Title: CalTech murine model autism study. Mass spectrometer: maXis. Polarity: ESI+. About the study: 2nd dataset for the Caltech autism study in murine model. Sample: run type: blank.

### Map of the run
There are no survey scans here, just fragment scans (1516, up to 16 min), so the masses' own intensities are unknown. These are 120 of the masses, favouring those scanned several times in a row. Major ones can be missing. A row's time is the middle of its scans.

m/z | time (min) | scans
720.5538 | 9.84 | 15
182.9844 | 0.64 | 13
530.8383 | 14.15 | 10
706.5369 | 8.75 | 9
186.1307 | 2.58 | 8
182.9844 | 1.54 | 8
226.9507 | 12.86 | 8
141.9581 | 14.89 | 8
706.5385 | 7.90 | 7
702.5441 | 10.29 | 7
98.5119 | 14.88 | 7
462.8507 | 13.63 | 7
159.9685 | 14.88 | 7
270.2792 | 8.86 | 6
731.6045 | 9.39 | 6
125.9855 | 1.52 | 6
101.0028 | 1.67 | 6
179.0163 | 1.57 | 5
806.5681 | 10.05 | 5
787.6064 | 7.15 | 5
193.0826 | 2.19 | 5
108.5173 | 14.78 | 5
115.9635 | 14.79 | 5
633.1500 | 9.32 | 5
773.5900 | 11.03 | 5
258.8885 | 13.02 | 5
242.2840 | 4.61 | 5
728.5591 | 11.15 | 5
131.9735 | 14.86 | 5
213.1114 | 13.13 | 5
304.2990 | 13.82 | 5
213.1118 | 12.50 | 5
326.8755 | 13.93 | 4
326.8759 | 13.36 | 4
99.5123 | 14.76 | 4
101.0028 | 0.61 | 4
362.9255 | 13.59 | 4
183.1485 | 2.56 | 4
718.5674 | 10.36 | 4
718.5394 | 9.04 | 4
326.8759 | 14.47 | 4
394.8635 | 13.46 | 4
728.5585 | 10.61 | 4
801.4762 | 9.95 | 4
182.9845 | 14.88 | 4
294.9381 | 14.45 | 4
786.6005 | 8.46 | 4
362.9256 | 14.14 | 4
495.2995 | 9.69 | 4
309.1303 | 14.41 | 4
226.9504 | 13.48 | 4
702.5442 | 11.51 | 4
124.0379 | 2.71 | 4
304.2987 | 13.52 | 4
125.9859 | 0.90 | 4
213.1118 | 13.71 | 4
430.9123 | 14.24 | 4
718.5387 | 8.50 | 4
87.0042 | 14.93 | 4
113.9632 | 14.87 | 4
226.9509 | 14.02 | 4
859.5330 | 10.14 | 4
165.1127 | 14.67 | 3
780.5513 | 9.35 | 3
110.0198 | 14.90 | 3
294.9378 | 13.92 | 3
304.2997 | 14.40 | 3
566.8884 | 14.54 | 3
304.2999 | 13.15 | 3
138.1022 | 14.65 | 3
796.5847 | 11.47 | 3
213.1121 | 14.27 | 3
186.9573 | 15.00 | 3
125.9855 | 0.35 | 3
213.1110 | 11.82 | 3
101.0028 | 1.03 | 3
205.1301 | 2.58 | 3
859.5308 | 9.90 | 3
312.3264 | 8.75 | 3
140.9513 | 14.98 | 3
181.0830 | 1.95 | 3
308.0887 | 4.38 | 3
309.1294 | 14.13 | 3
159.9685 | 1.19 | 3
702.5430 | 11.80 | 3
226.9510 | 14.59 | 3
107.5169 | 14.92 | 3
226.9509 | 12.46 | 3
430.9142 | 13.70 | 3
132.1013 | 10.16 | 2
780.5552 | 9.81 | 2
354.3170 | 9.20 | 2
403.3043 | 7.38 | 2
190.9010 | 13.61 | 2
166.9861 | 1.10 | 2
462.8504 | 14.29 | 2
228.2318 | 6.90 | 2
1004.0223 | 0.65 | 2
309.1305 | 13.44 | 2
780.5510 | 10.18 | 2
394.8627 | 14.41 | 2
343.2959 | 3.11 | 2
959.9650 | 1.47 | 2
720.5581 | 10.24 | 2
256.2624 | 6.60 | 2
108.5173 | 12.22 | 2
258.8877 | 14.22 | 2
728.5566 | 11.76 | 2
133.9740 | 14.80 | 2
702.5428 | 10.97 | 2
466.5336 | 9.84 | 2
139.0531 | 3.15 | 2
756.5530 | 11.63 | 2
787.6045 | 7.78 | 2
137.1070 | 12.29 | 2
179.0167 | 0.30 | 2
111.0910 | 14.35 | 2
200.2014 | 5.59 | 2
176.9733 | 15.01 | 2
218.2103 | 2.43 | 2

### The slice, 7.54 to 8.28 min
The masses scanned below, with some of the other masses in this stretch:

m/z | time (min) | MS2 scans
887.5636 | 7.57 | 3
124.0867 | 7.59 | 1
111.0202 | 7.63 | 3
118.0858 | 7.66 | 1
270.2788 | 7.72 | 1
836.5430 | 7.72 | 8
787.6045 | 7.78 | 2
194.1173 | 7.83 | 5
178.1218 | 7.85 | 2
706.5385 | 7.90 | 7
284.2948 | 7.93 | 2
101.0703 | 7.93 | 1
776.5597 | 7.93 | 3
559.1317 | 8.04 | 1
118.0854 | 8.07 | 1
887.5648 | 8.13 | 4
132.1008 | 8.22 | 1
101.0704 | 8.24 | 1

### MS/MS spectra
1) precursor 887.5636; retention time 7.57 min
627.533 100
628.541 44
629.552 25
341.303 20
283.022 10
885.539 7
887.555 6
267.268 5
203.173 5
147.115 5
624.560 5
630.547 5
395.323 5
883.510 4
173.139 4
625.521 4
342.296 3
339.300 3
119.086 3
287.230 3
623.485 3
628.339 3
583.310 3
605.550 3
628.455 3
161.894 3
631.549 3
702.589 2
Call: Likely the lipid PI 38:4 (C47H83O13P, [M+H]+).
Peaks: m/z 887.555 C47H84O13P+ precursor; m/z 629.552 C41H73O4+; m/z 627.533 C41H71O4+; m/z 341.303 C21H41O3+; m/z 267.268 C18H35O+; m/z 147.115 C11H15+

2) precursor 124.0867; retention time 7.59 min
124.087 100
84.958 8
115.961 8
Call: Tentative composition C6H10N3+.

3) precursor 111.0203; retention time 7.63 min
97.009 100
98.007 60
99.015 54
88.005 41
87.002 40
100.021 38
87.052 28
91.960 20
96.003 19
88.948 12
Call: Tentative composition C2H8O3P+. Much of the strong signal is not assigned to this ion.

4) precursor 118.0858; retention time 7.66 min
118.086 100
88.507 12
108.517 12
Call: Tentative composition C5H12NO2+. This scan alone may not settle the call.

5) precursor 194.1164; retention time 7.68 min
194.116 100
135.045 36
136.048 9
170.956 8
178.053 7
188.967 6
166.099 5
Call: Tentative composition C11H16NO2+.
Peaks: m/z 194.116 C11H16NO2+ precursor; m/z 135.045 C8H7O2+ (C3H9N lost)

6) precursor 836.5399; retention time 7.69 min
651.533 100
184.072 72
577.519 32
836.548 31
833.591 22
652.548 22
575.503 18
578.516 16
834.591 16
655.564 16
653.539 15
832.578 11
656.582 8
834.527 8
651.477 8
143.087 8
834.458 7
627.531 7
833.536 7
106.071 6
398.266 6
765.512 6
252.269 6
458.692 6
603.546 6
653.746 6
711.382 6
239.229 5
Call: Likely the lipid PS 40:6 (C46H78NO10P, [M+H]+).
Peaks: m/z 836.548 C46H79NO10P+ precursor; m/z 655.564 C43H75O4+; m/z 652.548 C39H74NO6+; m/z 627.531 C41H71O4+; m/z 578.516 C36H68NO4+; m/z 577.519 C37H69O4+; m/z 575.503 C37H67O4+; m/z 252.269 C17H34N+; m/z 184.072 C5H15NO4P+

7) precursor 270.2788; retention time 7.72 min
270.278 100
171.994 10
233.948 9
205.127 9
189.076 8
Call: Tentative composition C17H36NO+.

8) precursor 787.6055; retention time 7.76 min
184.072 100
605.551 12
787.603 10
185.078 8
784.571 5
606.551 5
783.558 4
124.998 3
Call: Tentative composition C44H85NO8P+. Likely class: Glycerophospholipids. What was isolated is the M+1 isotope of that ion.

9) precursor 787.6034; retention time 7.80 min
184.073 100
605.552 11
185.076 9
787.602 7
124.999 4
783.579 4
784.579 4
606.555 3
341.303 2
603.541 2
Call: Tentative composition C44H85NO8P+. What was isolated is the M+1 isotope of that ion.

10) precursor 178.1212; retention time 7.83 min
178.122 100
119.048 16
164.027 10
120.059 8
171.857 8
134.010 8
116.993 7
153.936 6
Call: Composition C11H16NO+; not identified further. This scan alone may not settle the call.

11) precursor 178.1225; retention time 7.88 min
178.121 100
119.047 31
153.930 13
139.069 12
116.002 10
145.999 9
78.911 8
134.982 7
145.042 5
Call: Tentative composition C11H16NO+.

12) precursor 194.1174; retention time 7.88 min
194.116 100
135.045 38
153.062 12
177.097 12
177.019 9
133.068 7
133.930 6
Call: Tentative composition C11H16NO2+.

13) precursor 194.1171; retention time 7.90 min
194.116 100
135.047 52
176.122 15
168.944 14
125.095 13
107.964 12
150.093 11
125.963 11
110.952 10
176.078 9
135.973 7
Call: Tentative composition C11H16NO2+.

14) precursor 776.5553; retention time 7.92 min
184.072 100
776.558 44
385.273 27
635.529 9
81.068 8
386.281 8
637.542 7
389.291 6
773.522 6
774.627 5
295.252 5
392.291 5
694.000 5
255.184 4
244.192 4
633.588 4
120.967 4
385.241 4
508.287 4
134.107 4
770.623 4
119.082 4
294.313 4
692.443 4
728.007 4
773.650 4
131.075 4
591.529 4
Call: Tentative composition C45H79NO7P+. Likely class: Glycerophospholipids.
Peaks: m/z 244.192 C13H26NO3+; m/z 184.072 C5H15NO4P+

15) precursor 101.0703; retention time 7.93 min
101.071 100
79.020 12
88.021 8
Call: Tentative composition C4H9N2O+. This scan alone may not settle the call.

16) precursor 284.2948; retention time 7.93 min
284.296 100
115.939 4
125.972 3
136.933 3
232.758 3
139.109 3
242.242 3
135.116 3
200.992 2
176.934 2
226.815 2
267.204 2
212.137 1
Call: Tentative composition C18H38NO+.

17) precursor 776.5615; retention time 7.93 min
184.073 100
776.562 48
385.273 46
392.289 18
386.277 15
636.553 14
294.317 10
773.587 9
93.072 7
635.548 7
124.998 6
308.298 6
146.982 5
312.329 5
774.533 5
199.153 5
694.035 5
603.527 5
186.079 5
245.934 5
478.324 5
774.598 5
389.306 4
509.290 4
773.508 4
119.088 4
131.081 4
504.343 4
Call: Tentative composition C45H79NO7P+. Likely class: Glycerophospholipids.
Peaks: m/z 776.562 C45H79NO7P+ precursor; m/z 504.343 C26H51NO6P+; m/z 392.289 C20H43NO4P+; m/z 389.306 C25H41O3+; m/z 184.073 C5H15NO4P+

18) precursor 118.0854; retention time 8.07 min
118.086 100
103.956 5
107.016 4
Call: Tentative composition C5H12NO2+. This scan alone may not settle the call.

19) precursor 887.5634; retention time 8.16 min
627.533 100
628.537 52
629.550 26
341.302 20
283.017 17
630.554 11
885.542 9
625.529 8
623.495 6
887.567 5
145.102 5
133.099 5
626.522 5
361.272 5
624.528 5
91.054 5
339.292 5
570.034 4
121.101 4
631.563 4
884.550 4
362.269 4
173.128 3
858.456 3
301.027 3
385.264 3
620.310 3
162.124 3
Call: Likely the lipid PI 38:4 (C47H83O13P, [M+H]+).
Peaks: m/z 887.567 C47H84O13P+ precursor; m/z 629.550 C41H73O4+; m/z 627.533 C41H71O4+; m/z 623.495 C34H72O7P+; m/z 361.272 C23H37O3+; m/z 341.302 C21H41O3+; m/z 145.102 C11H13+; m/z 91.054 C7H7+

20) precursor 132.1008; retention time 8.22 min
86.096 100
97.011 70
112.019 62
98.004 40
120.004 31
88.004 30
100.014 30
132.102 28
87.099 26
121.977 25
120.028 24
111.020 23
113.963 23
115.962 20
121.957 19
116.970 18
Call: Tentative composition C6H14NO2+. This scan alone may not settle the call. Much of the strong signal is not assigned to this ion.

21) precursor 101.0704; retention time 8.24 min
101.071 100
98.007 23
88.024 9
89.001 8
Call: Tentative composition C4H9N2O+. This scan alone may not settle the call.

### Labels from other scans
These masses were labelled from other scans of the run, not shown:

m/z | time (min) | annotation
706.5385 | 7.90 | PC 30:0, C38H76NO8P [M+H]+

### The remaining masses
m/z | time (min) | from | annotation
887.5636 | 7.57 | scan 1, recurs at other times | likely PI 38:4, C47H83O13P [M+H]+ (perhaps background, or a peak's tail)
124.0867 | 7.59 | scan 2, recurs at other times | tentatively C6H10N3+ (perhaps background, or a peak's tail)
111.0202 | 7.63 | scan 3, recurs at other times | tentatively C2H8O3P+ (the spectrum may be mixed) (perhaps background, or a peak's tail)
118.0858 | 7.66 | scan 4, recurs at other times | tentatively C5H12NO2+ (perhaps background, or a peak's tail)
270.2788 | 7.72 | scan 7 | tentatively C17H36NO+
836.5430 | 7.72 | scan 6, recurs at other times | likely PS 40:6, C46H78NO10P [M+H]+ (perhaps background, or a peak's tail)
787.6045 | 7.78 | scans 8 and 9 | perhaps an isotope peak of C44H85NO8P+
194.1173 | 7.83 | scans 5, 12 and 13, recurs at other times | tentatively C11H16NO2+ (perhaps background, or a peak's tail)
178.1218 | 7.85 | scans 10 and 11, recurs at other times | probably C11H16NO+ (perhaps background, or a peak's tail)
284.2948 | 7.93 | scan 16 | tentatively C18H38NO+
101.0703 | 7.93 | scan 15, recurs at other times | tentatively C4H9N2O+ (perhaps background, or a peak's tail)
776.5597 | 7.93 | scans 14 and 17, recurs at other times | tentatively C45H79NO7P+ (perhaps background, or a peak's tail)
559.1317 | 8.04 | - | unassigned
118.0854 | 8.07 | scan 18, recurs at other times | tentatively C5H12NO2+ (perhaps background, or a peak's tail)
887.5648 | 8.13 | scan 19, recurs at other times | likely PI 38:4, C47H83O13P [M+H]+ (perhaps background, or a peak's tail)
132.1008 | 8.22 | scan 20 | tentatively C6H14NO2+ (the spectrum may be mixed)
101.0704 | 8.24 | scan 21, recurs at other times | tentatively C4H9N2O+ (perhaps background, or a peak's tail)